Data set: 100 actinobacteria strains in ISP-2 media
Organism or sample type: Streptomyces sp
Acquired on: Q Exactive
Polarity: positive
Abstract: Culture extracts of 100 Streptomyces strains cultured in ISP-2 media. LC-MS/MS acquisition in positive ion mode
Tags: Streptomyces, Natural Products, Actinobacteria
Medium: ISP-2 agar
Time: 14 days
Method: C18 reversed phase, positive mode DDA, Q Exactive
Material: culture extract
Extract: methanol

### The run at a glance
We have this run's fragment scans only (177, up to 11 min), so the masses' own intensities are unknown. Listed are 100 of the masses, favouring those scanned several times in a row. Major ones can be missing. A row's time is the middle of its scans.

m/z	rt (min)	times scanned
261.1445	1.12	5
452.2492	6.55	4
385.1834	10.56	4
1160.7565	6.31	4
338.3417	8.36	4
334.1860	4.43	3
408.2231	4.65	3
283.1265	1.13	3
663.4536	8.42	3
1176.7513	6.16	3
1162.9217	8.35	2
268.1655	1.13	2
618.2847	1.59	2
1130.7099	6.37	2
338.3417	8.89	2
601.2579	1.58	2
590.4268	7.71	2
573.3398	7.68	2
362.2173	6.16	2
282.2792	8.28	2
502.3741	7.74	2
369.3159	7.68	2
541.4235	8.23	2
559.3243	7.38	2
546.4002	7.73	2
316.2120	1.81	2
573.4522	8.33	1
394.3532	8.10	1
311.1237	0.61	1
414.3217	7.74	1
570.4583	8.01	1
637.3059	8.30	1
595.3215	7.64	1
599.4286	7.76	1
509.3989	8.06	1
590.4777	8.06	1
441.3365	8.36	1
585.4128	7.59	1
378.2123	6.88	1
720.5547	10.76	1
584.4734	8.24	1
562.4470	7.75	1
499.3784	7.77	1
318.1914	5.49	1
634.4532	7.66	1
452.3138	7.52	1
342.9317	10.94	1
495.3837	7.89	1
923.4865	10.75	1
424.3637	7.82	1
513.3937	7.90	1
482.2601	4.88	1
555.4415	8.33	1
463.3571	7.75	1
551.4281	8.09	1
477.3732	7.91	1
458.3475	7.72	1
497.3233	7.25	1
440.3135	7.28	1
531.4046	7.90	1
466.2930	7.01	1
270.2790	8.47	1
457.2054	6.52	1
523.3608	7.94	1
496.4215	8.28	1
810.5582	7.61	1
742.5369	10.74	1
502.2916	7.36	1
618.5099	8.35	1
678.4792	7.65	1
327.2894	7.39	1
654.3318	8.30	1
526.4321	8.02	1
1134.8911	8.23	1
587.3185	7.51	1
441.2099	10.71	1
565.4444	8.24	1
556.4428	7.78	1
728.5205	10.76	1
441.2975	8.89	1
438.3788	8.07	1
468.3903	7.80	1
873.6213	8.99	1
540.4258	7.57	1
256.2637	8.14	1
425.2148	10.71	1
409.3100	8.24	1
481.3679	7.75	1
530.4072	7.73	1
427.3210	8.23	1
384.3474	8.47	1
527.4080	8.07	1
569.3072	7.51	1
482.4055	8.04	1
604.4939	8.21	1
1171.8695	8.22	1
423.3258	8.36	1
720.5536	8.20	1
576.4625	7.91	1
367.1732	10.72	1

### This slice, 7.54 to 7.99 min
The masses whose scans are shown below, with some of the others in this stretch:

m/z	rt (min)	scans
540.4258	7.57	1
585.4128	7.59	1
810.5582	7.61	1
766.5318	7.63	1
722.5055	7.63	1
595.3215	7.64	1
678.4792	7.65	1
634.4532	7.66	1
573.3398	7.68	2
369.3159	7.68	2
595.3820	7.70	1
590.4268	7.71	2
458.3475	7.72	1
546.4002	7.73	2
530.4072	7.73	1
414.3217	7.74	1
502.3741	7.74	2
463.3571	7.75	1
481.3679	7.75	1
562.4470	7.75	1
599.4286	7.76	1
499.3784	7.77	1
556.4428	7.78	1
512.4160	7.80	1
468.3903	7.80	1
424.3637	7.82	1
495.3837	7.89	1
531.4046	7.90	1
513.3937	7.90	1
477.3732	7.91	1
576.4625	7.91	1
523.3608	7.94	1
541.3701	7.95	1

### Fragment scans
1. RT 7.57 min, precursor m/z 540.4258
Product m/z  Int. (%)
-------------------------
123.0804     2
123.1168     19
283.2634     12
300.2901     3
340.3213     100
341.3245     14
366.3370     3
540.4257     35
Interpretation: Ion C31H58NO6+, likely [M+H]+ of C31H57NO6; structure open. (p = 0.81).
Peaks: m/z 540.4257 C31H58NO6+ precursor; m/z 340.3213 C21H42NO2+; m/z 283.2634 C18H35O2+
Chance of each structure for C31H57NO6 [M+H]+: CCCCCCCCCCCCCCCC(=O)OCCN1C(C)(C)CC(OC(=O)CCC(=O)O)CC1(C)C (in silico) 23%; not listed 77%

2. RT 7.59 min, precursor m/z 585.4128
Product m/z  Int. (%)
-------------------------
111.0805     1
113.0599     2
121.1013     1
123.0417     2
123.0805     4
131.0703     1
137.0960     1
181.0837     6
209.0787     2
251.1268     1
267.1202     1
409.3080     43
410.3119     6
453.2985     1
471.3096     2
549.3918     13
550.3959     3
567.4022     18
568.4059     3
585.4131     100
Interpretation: Tentative composition C36H57O6+. This scan alone may not settle the call. (p = 0.51).
Peaks: m/z 585.4131 C36H57O6+ precursor; m/z 567.4022 C36H55O5+ (loss of H2O); m/z 549.3918 C36H53O4+ (loss of 2 H2O); m/z 471.3096 C29H43O5+; m/z 409.3080 C28H41O2+; m/z 113.0599 C6H9O2+

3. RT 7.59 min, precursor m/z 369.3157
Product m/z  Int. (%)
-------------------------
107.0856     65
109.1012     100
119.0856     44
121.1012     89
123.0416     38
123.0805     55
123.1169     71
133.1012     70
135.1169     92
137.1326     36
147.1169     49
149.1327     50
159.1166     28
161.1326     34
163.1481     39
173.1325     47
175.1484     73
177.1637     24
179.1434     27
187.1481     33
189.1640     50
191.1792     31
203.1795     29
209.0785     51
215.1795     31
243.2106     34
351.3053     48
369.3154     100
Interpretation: Tentative composition C26H41O+. (p = 0.63).
Peaks: m/z 369.3154 C26H41O+ precursor; m/z 351.3053 C26H39+ (loss of H2O); m/z 243.2106 C18H27+; m/z 215.1795 C16H23+; m/z 203.1795 C15H23+; m/z 191.1792 C14H23+; m/z 189.1640 C14H21+; m/z 187.1481 C14H19+; m/z 179.1434 C12H19O+; m/z 177.1637 C13H21+; m/z 175.1484 C13H19+; m/z 173.1325 C13H17+; m/z 163.1481 C12H19+; m/z 161.1326 C12H17+; m/z 159.1166 C12H15+; m/z 149.1327 C11H17+; m/z 147.1169 C11H15+; m/z 137.1326 C10H17+; m/z 135.1169 C10H15+; m/z 133.1012 C10H13+; m/z 119.0856 C9H11+; m/z 109.1012 C8H13+; m/z 107.0856 C8H11+

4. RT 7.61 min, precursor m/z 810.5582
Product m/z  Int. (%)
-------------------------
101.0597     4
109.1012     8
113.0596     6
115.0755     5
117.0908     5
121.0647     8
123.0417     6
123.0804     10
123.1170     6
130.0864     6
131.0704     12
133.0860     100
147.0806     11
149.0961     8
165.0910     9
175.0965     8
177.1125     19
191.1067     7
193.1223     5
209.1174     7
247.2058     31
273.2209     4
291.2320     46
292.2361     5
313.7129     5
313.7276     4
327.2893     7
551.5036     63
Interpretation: Tentatively CCCCCCCCCc1ccc(OCCOCCOCCOCCOCCOCCOCCOCCOCCOCCOCCOCCOCCO)cc1 or a related isomer (C41H76O14, [M+NH4]+). (p = 0.52). Likely class: Phenol ethers.
Peaks: m/z 551.5036 C35H67O4+; m/z 327.2893 C20H39O3+; m/z 291.2320 C19H31O2+; m/z 273.2209 C19H29O+; m/z 247.2058 C17H27O+; m/z 209.1174 C12H17O3+; m/z 193.1223 C12H17O2+; m/z 191.1067 C12H15O2+; m/z 177.1125 C8H17O4+; m/z 175.0965 C8H15O4+; m/z 165.0910 C10H13O2+; m/z 149.0961 C10H13O+; m/z 147.0806 C10H11O+; m/z 133.0860 C6H13O3+; m/z 131.0704 C6H11O3+; m/z 121.0647 C8H9O+; m/z 117.0908 C6H13O2+; m/z 115.0755 C6H11O2+; m/z 113.0596 C6H9O2+; m/z 109.1012 C8H13+; m/z 101.0597 C5H9O2+
Chance of each structure for C41H76O14 [M+NH4]+: CCCCCCCCCc1ccc(OCCOCCOCCOCCOCCOCCOCCOCCOCCOCCOCCOCCOCCO)cc1 38%; CCC(C)CCC(CC)c1ccc(OCCOCCOCCOCCOCCOCCOCCOCCOCCOCCOCCOCCOCCO)cc1 6%; CCCCCCC(C)(C)c1ccc(OCCOCCOCCOCCOCCOCCOCCOCCOCCOCCOCCOCCOCCO)cc1 5%; CCCCCC(C)(CC)c1ccc(OCCOCCOCCOCCOCCOCCOCCOCCOCCOCCOCCOCCOCCO)cc1 4%; not listed 47%

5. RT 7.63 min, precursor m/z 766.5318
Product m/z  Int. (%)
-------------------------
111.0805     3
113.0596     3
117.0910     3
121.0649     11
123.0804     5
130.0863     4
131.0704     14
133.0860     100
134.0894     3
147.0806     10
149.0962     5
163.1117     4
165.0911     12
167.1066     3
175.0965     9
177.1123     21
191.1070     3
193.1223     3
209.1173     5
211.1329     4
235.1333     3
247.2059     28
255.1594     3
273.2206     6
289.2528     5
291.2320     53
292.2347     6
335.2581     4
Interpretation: Tentatively CCCCCCCCCc1ccc(OCCOCCOCCOCCOCCOCCOCCOCCOCCOCCOCCOCCO)cc1 or a related isomer (C39H72O13, [M+NH4]+). (p = 0.52). Likely class: Phenol ethers.
Peaks: m/z 335.2581 C21H35O3+; m/z 291.2320 C19H31O2+; m/z 289.2528 C20H33O+; m/z 273.2206 C19H29O+; m/z 247.2059 C17H27O+; m/z 209.1173 C12H17O3+; m/z 177.1123 C8H17O4+; m/z 175.0965 C8H15O4+; m/z 165.0911 C10H13O2+; m/z 149.0962 C10H13O+; m/z 147.0806 C10H11O+; m/z 133.0860 C6H13O3+; m/z 131.0704 C6H11O3+; m/z 121.0649 C8H9O+
Chance of each structure for C39H72O13 [M+NH4]+: CCCCCCCCCc1ccc(OCCOCCOCCOCCOCCOCCOCCOCCOCCOCCOCCOCCO)cc1 36%; CCC(C)CCC(CC)c1ccc(OCCOCCOCCOCCOCCOCCOCCOCCOCCOCCOCCOCCO)cc1 4%; CCCCCCC(C)(C)c1ccc(OCCOCCOCCOCCOCCOCCOCCOCCOCCOCCOCCOCCO)cc1 3%; not listed 57%

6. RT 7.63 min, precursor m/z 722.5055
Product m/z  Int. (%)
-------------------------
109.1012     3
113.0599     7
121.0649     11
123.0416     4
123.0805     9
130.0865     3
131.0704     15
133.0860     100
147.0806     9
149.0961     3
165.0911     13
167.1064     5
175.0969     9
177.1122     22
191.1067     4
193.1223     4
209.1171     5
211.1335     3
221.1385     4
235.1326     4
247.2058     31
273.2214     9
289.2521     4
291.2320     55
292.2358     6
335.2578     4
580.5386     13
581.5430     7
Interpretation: Tentatively CCCCCCCCCc1ccc(OCCOCCOCCOCCOCCOCCOCCOCCOCCOCCOCCO)cc1 or a related isomer (C37H68O12, [M+NH4]+). (p = 0.53).
Peaks: m/z 335.2578 C21H35O3+; m/z 291.2320 C19H31O2+; m/z 289.2521 C20H33O+; m/z 273.2214 C19H29O+; m/z 247.2058 C17H27O+; m/z 221.1385 C10H21O5+; m/z 209.1171 C12H17O3+; m/z 193.1223 C12H17O2+; m/z 177.1122 C8H17O4+; m/z 175.0969 C8H15O4+; m/z 167.1064 C10H15O2+; m/z 165.0911 C10H13O2+; m/z 147.0806 C10H11O+; m/z 133.0860 C6H13O3+; m/z 131.0704 C6H11O3+; m/z 121.0649 C8H9O+; m/z 113.0599 C6H9O2+
Chance of each structure for C37H68O12 [M+NH4]+: CCCCCCCCCc1ccc(OCCOCCOCCOCCOCCOCCOCCOCCOCCOCCOCCO)cc1 39%; CCCCCCC(C)(C)c1ccc(OCCOCCOCCOCCOCCOCCOCCOCCOCCOCCOCCO)cc1 5%; CCC(C)CCC(CC)c1ccc(OCCOCCOCCOCCOCCOCCOCCOCCOCCOCCOCCO)cc1 5%; CCCCCC(C)(CC)c1ccc(OCCOCCOCCOCCOCCOCCOCCOCCOCCOCCOCCO)cc1 4%; not listed 47%

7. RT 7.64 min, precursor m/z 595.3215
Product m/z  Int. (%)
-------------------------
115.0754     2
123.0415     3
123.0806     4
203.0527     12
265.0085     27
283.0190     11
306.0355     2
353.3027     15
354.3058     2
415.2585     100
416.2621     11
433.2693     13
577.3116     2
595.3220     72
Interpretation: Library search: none. No formula scored well. Losses from the precursor: C6H10O5 to 433.2693, C6H12O6 to 415.2585.

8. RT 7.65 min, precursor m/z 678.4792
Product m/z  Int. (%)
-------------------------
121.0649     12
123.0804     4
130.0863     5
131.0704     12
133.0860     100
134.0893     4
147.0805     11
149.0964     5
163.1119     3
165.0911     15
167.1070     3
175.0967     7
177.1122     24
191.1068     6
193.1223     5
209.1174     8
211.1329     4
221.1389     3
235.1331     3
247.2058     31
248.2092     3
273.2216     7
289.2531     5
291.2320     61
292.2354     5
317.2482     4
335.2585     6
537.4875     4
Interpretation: Tentatively CCCCCCCCCc1ccc(OCCOCCOCCOCCOCCOCCOCCOCCOCCOCCO)cc1 or a related isomer (C35H64O11, [M+NH4]+). (p = 0.52). Likely class: Phenol ethers.
Peaks: m/z 537.4875 C34H65O4+; m/z 335.2585 C21H35O3+; m/z 291.2320 C19H31O2+; m/z 289.2531 C20H33O+; m/z 273.2216 C19H29O+; m/z 247.2058 C17H27O+; m/z 211.1329 C12H19O3+; m/z 209.1174 C12H17O3+; m/z 193.1223 C12H17O2+; m/z 191.1068 C12H15O2+; m/z 177.1122 C8H17O4+; m/z 175.0967 C8H15O4+; m/z 165.0911 C10H13O2+; m/z 149.0964 C10H13O+; m/z 147.0805 C10H11O+; m/z 133.0860 C6H13O3+; m/z 131.0704 C6H11O3+; m/z 121.0649 C8H9O+
Chance of each structure for C35H64O11 [M+NH4]+: CCCCCCCCCc1ccc(OCCOCCOCCOCCOCCOCCOCCOCCOCCOCCO)cc1 20%; CCCCCC(C)(CC)c1ccc(OCCOCCOCCOCCOCCOCCOCCOCCOCCOCCO)cc1 3%; not listed 77%

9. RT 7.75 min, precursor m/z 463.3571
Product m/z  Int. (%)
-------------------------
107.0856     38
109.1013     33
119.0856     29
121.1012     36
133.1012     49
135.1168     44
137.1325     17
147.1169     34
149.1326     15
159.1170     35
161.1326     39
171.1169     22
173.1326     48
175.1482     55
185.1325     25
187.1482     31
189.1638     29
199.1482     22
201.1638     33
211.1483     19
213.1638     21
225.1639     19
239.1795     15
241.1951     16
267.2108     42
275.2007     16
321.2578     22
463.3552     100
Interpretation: Tentative composition C32H47O2+. (p = 0.83).
Peaks: m/z 463.3552 C32H47O2+ precursor; m/z 321.2578 C24H33+; m/z 275.2007 C18H27O2+; m/z 267.2108 C20H27+; m/z 241.1951 C18H25+; m/z 239.1795 C18H23+; m/z 225.1639 C17H21+; m/z 213.1638 C16H21+; m/z 211.1483 C16H19+; m/z 201.1638 C15H21+; m/z 199.1482 C15H19+; m/z 189.1638 C14H21+; m/z 187.1482 C14H19+; m/z 185.1325 C14H17+; m/z 175.1482 C13H19+; m/z 173.1326 C13H17+; m/z 171.1169 C13H15+; m/z 161.1326 C12H17+; m/z 159.1170 C12H15+; m/z 149.1326 C11H17+; m/z 147.1169 C11H15+; m/z 137.1325 C10H17+; m/z 135.1168 C10H15+; m/z 133.1012 C10H13+; m/z 119.0856 C9H11+; m/z 109.1013 C8H13+; m/z 107.0856 C8H11+

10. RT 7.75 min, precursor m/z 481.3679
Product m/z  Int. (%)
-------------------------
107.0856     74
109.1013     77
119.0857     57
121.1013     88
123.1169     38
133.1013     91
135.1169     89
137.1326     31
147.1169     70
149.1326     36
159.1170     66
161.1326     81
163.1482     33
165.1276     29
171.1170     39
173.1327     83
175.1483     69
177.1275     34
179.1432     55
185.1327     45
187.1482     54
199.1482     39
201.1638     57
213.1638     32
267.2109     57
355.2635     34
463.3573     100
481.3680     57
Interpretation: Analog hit: Maslinic acid | CC1(C)CCC2(C(=O)O)CCC3(C)C(=CCC4C5(C)CC(O)C(O)C(C)(C)C5CCC43C)C2C1 | [M+H-H2O]+ | delta +26.0157 | +C2H2. That gives C32H49O3+. The link is tentative.
Peaks: m/z 481.3680 C32H49O3+ precursor; m/z 463.3573 C32H47O2+ (loss of H2O); m/z 267.2109 C20H27+; m/z 213.1638 C16H21+; m/z 201.1638 C15H21+; m/z 199.1482 C15H19+; m/z 187.1482 C14H19+; m/z 185.1327 C14H17+; m/z 175.1483 C13H19+; m/z 173.1327 C13H17+; m/z 171.1170 C13H15+; m/z 163.1482 C12H19+; m/z 161.1326 C12H17+; m/z 159.1170 C12H15+; m/z 149.1326 C11H17+; m/z 147.1169 C11H15+; m/z 135.1169 C10H15+; m/z 133.1013 C10H13+; m/z 119.0857 C9H11+; m/z 109.1013 C8H13+; m/z 107.0856 C8H11+

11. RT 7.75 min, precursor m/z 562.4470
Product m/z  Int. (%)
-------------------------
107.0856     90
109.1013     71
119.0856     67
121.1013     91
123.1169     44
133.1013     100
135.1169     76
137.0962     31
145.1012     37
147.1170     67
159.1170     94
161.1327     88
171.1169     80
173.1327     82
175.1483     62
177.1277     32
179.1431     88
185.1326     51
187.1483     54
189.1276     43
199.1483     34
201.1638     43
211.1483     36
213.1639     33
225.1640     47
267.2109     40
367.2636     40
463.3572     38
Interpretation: Tentative composition C34H60NO5+. (p = 0.86).
Peaks: m/z 463.3572 C32H47O2+; m/z 267.2109 C20H27+; m/z 225.1640 C17H21+; m/z 213.1639 C16H21+; m/z 211.1483 C16H19+; m/z 201.1638 C15H21+; m/z 199.1483 C15H19+; m/z 189.1276 C13H17O+; m/z 187.1483 C14H19+; m/z 185.1326 C14H17+; m/z 179.1431 C12H19O+; m/z 177.1277 C12H17O+; m/z 175.1483 C13H19+; m/z 173.1327 C13H17+; m/z 171.1169 C13H15+; m/z 161.1327 C12H17+; m/z 159.1170 C12H15+; m/z 147.1170 C11H15+; m/z 145.1012 C11H13+; m/z 137.0962 C9H13O+; m/z 135.1169 C10H15+; m/z 133.1013 C10H13+; m/z 119.0856 C9H11+; m/z 109.1013 C8H13+; m/z 107.0856 C8H11+

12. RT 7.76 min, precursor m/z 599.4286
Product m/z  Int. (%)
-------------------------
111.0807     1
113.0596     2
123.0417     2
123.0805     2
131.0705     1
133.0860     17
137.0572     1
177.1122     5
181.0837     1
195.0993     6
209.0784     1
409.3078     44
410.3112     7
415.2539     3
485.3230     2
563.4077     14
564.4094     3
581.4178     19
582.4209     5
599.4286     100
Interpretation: Tentative composition C35H60NaO6+. (p = 0.59).
Peaks: m/z 599.4286 C35H60NaO6+ precursor; m/z 581.4178 C35H58NaO5+ (loss of H2O); m/z 409.3078 C26H42NaO2+; m/z 195.0993 C9H16NaO3+

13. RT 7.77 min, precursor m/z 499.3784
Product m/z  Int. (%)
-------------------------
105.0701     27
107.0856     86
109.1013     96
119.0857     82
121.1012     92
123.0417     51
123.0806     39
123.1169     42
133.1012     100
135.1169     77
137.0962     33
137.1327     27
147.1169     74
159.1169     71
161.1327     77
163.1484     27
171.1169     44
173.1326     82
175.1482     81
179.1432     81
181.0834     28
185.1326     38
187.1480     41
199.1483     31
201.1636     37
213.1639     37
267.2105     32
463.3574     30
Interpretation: The ion is C32H51O4+. (p = 0.99).
Peaks: m/z 463.3574 C32H47O2+ (loss of 2 H2O); m/z 267.2105 C20H27+; m/z 213.1639 C16H21+; m/z 201.1636 C15H21+; m/z 199.1483 C15H19+; m/z 187.1480 C14H19+; m/z 185.1326 C14H17+; m/z 179.1432 C12H19O+; m/z 175.1482 C13H19+; m/z 173.1326 C13H17+; m/z 171.1169 C13H15+; m/z 163.1484 C12H19+; m/z 161.1327 C12H17+; m/z 159.1169 C12H15+; m/z 147.1169 C11H15+; m/z 137.1327 C10H17+; m/z 137.0962 C9H13O+; m/z 135.1169 C10H15+; m/z 133.1012 C10H13+; m/z 119.0857 C9H11+; m/z 109.1013 C8H13+; m/z 107.0856 C8H11+; m/z 105.0701 C8H9+

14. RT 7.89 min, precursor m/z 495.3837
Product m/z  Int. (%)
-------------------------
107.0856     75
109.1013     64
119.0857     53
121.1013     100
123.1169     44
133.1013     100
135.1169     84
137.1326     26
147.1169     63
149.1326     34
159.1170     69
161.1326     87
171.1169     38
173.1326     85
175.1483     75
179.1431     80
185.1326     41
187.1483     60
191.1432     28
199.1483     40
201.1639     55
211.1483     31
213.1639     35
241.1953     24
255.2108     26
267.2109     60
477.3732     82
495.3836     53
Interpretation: The ion is C33H51O3+. (p = 0.99).
Peaks: m/z 495.3836 C33H51O3+ precursor; m/z 477.3732 C33H49O2+ (loss of H2O); m/z 267.2109 C20H27+; m/z 255.2108 C19H27+; m/z 241.1953 C18H25+; m/z 213.1639 C16H21+; m/z 211.1483 C16H19+; m/z 201.1639 C15H21+; m/z 199.1483 C15H19+; m/z 191.1432 C13H19O+; m/z 187.1483 C14H19+; m/z 185.1326 C14H17+; m/z 179.1431 C12H19O+; m/z 175.1483 C13H19+; m/z 173.1326 C13H17+; m/z 171.1169 C13H15+; m/z 161.1326 C12H17+; m/z 159.1170 C12H15+; m/z 149.1326 C11H17+; m/z 147.1169 C11H15+; m/z 137.1326 C10H17+; m/z 135.1169 C10H15+; m/z 133.1013 C10H13+; m/z 119.0857 C9H11+; m/z 109.1013 C8H13+; m/z 107.0856 C8H11+

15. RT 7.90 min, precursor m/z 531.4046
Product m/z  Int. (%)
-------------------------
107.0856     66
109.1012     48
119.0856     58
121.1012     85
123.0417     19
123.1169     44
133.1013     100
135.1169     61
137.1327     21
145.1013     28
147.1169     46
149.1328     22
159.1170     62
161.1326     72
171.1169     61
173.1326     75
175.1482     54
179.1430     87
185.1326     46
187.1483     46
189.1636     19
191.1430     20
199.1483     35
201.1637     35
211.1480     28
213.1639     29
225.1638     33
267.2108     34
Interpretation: Ion C33H55O5+, likely [M+H]+ of C33H54O5; structure open. (p = 0.84).
Peaks: m/z 267.2108 C20H27+; m/z 225.1638 C17H21+; m/z 213.1639 C16H21+; m/z 211.1480 C16H19+; m/z 201.1637 C15H21+; m/z 199.1483 C15H19+; m/z 191.1430 C13H19O+; m/z 189.1636 C14H21+; m/z 187.1483 C14H19+; m/z 185.1326 C14H17+; m/z 179.1430 C12H19O+; m/z 175.1482 C13H19+; m/z 173.1326 C13H17+; m/z 171.1169 C13H15+; m/z 161.1326 C12H17+; m/z 159.1170 C12H15+; m/z 149.1328 C11H17+; m/z 147.1169 C11H15+; m/z 145.1013 C11H13+; m/z 137.1327 C10H17+; m/z 135.1169 C10H15+; m/z 133.1013 C10H13+; m/z 119.0856 C9H11+; m/z 109.1012 C8H13+; m/z 107.0856 C8H11+
Chance of each structure for C33H54O5 [M+H]+: CC=C(C)C(O)C(C)C(O)CC=C(C)C=C(C)CC(C)=CCC=C(C)C(O)C(C)C1CCC(CC)C(=O)O1 28%; CCC(C=CC(O)C(C)C=CCO)=CC(C)CC=CC(C)=CC(C)C(=O)C(C)C(O)C(C)CC(C)=CCO 17%; CC(=O)OC(C1CC(C)C2C(O1)C(O)C1(C)C3CCC4C(C)(C)C(O)CCC45CC35CCC21C)C(C)(C)C 3%; CC=C(C)CC(C)C(O)C(C)C(=O)C(C)C=C(C)C=CCC(C)C=C(C=CC(O)C(C)CCC(=O)O)CC (in silico) 3%; not listed 49%

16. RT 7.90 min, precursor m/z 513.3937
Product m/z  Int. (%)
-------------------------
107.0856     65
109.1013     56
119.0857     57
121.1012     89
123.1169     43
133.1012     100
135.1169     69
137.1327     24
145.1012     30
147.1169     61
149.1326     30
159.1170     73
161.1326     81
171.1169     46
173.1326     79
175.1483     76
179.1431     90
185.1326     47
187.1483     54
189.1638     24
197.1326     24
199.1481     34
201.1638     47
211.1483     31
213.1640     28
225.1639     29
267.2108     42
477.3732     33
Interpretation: Elutes with scan 15, and the two masses fit one molecule, C33H54O5, as [M+H]+ there and [M+H-H2O]+ here. The ion is then C33H53O4+.
Peaks: m/z 477.3732 C33H49O2+ (loss of 2 H2O); m/z 267.2108 C20H27+; m/z 225.1639 C17H21+; m/z 213.1640 C16H21+; m/z 211.1483 C16H19+; m/z 201.1638 C15H21+; m/z 199.1481 C15H19+; m/z 197.1326 C15H17+; m/z 189.1638 C14H21+; m/z 187.1483 C14H19+; m/z 185.1326 C14H17+; m/z 179.1431 C12H19O+; m/z 175.1483 C13H19+; m/z 173.1326 C13H17+; m/z 171.1169 C13H15+; m/z 161.1326 C12H17+; m/z 159.1170 C12H15+; m/z 149.1326 C11H17+; m/z 147.1169 C11H15+; m/z 145.1012 C11H13+; m/z 137.1327 C10H17+; m/z 135.1169 C10H15+; m/z 133.1012 C10H13+; m/z 119.0857 C9H11+; m/z 109.1013 C8H13+; m/z 107.0856 C8H11+

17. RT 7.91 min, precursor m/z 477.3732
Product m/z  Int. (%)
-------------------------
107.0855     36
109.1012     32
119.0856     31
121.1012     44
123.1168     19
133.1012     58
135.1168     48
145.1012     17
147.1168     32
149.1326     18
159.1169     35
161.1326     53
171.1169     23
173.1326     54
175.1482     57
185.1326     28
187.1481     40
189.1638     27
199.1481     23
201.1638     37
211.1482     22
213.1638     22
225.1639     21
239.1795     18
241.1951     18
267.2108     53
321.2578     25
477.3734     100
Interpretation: The ion is C33H49O2+. This ion alone may not settle the call. (p = 0.95).
Peaks: m/z 477.3734 C33H49O2+ precursor; m/z 321.2578 C24H33+; m/z 267.2108 C20H27+; m/z 241.1951 C18H25+; m/z 239.1795 C18H23+; m/z 225.1639 C17H21+; m/z 213.1638 C16H21+; m/z 211.1482 C16H19+; m/z 201.1638 C15H21+; m/z 199.1481 C15H19+; m/z 189.1638 C14H21+; m/z 187.1481 C14H19+; m/z 185.1326 C14H17+; m/z 175.1482 C13H19+; m/z 173.1326 C13H17+; m/z 171.1169 C13H15+; m/z 161.1326 C12H17+; m/z 159.1169 C12H15+; m/z 149.1326 C11H17+; m/z 147.1168 C11H15+; m/z 145.1012 C11H13+; m/z 135.1168 C10H15+; m/z 133.1012 C10H13+; m/z 119.0856 C9H11+; m/z 109.1012 C8H13+; m/z 107.0855 C8H11+

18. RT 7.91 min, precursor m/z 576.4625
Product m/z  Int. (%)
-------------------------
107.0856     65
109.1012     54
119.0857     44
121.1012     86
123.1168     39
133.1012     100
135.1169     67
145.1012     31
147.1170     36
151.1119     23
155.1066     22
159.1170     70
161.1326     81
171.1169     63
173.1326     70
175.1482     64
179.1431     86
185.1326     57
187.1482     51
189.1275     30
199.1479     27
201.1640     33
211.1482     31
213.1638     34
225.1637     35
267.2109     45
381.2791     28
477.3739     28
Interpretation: Tentative composition C35H62NO5+. (p = 0.61).
Peaks: m/z 477.3739 C33H49O2+; m/z 267.2109 C20H27+; m/z 225.1637 C17H21+; m/z 213.1638 C16H21+; m/z 211.1482 C16H19+; m/z 201.1640 C15H21+; m/z 199.1479 C15H19+; m/z 189.1275 C13H17O+; m/z 187.1482 C14H19+; m/z 185.1326 C14H17+; m/z 179.1431 C12H19O+; m/z 175.1482 C13H19+; m/z 173.1326 C13H17+; m/z 171.1169 C13H15+; m/z 161.1326 C12H17+; m/z 159.1170 C12H15+; m/z 155.1066 C9H15O2+; m/z 151.1119 C10H15O+; m/z 147.1170 C11H15+; m/z 145.1012 C11H13+; m/z 135.1169 C10H15+; m/z 133.1012 C10H13+; m/z 119.0857 C9H11+; m/z 109.1012 C8H13+; m/z 107.0856 C8H11+

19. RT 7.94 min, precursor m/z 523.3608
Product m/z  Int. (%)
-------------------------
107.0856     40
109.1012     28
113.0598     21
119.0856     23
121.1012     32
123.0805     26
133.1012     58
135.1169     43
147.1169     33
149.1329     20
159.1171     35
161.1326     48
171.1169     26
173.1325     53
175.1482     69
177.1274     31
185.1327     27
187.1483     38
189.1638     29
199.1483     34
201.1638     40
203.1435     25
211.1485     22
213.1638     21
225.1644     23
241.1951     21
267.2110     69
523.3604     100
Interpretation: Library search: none. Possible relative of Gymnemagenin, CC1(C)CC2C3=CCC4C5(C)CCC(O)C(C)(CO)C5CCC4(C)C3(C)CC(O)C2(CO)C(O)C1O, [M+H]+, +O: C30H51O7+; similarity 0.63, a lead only. Formula candidates: C30H51O7+ 0.34; C34H51O2S+ 0.13. Fragments with one fitting formula: 173.1325 C13H17+, 171.1169 C13H15+, 161.1326 C12H17+, 159.1171 C12H15+, 149.1329 C11H17+, 147.1169 C11H15+, 135.1169 C10H15+, 133.1012 C10H13+, 119.0856 C9H11+, 113.0598 C6H9O2+, 109.1012 C8H13+, 107.0856 C8H11+.

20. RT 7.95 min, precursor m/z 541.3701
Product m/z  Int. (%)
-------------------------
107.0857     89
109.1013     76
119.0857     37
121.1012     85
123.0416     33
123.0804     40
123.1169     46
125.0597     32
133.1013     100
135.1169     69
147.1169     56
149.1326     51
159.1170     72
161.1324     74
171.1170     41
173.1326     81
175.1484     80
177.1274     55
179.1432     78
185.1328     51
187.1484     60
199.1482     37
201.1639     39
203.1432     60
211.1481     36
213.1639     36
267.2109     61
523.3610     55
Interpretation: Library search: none. Formula candidates: C34H53O3S+ 0.53; C37H49O3+ 0.22; C28H54NaO8+ 0.19. Assuming C34H53O3S+: assigned product ions: 523.3610 C34H51O2S+, 267.2109 C20H27+, 213.1639 C16H21+, 211.1481 C16H19+, 203.1432 C14H19O+, 201.1639 C15H21+, 199.1482 C15H19+, 187.1484 C14H19+, 185.1328 C14H17+, 179.1432 C12H19O+, 177.1274 C12H17O+, 175.1484 C13H19+, 173.1326 C13H17+, 171.1170 C13H15+, 161.1324 C12H17+, 159.1170 C12H15+, 149.1326 C11H17+, 147.1169 C11H15+, 135.1169 C10H15+, 133.1013 C10H13+, 125.0597 C7H9O2+, 119.0857 C9H11+, 109.1013 C8H13+, 107.0857 C8H11+. Losses from the precursor: H2O to 523.3610.

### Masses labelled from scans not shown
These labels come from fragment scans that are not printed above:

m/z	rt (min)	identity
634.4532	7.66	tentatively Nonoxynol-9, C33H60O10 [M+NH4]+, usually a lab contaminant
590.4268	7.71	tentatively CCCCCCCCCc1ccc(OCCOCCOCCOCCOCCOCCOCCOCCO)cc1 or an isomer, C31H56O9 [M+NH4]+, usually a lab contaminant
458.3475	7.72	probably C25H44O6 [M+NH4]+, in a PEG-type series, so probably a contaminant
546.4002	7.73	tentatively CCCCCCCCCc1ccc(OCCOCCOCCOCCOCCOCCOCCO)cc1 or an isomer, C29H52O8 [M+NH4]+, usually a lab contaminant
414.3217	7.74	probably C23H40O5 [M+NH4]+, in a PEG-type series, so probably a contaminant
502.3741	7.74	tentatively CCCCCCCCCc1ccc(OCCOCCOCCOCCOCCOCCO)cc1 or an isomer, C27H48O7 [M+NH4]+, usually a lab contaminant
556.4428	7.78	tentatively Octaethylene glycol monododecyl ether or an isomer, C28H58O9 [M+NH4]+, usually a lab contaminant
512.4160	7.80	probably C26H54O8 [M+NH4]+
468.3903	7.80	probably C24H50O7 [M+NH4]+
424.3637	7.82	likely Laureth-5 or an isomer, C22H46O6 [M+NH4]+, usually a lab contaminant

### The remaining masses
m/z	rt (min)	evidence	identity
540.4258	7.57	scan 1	probably C31H57NO6 [M+H]+
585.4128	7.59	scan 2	tentatively C36H57O6+
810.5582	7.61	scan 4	tentatively CCCCCCCCCc1ccc(OCCOCCOCCOCCOCCOCCOCCOCCOCCOCCOCCOCCOCCO)cc1 or an isomer, C41H76O14 [M+NH4]+, usually a lab contaminant
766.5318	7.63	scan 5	tentatively CCCCCCCCCc1ccc(OCCOCCOCCOCCOCCOCCOCCOCCOCCOCCOCCOCCO)cc1 or an isomer, C39H72O13 [M+NH4]+, usually a lab contaminant
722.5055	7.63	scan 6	tentatively CCCCCCCCCc1ccc(OCCOCCOCCOCCOCCOCCOCCOCCOCCOCCOCCO)cc1 or an isomer, C37H68O12 [M+NH4]+, usually a lab contaminant
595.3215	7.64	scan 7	unknown
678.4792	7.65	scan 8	tentatively CCCCCCCCCc1ccc(OCCOCCOCCOCCOCCOCCOCCOCCOCCOCCO)cc1 or an isomer, C35H64O11 [M+NH4]+, usually a lab contaminant
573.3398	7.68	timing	probably [M+2Na-H]+ of the molecule that gives 546.4002 (tentatively CCCCCCCCCc1ccc(OCCOCCOCCOCCOCCOCCOCCO)cc1 or an isomer), usually a lab contaminant
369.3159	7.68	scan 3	tentatively C26H41O+
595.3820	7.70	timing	probably [M+Na]+ of the molecule that gives 590.4268 (tentatively CCCCCCCCCc1ccc(OCCOCCOCCOCCOCCOCCOCCOCCO)cc1 or an isomer), usually a lab contaminant
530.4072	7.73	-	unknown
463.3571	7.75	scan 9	tentatively C32H47O2+
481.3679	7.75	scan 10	C32H49O3+
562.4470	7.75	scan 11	tentatively C34H60NO5+
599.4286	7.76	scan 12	tentatively C35H60NaO6+
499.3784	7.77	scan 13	C32H51O4+
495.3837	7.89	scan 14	C33H51O3+
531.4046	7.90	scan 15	probably C33H54O5 [M+H]+
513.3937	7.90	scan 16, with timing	probably [M+H-H2O]+ of the molecule that gives 531.4046 (C33H54O5)
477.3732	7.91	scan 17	probably C33H49O2+
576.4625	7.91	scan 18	tentatively C35H62NO5+
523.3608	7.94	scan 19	unknown
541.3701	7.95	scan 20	unknown

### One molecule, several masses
- At 7.71 min, 2 masses probably come from one molecule, tentatively CCCCCCCCCc1ccc(OCCOCCOCCOCCOCCOCCOCCOCCO)cc1 or an isomer (C31H56O9), usually a lab contaminant: 590.4268 [M+NH4]+ and 595.3820 [M+Na]+.
- At 7.73 min, 2 masses probably come from one molecule, tentatively CCCCCCCCCc1ccc(OCCOCCOCCOCCOCCOCCOCCO)cc1 or an isomer (C29H52O8), usually a lab contaminant: 546.4002 [M+NH4]+ and 573.3398 [M+2Na-H]+.
- At 7.90 min, 2 masses probably come from one molecule, C33H54O5: 531.4046 [M+H]+ and 513.3937 [M+H-H2O]+.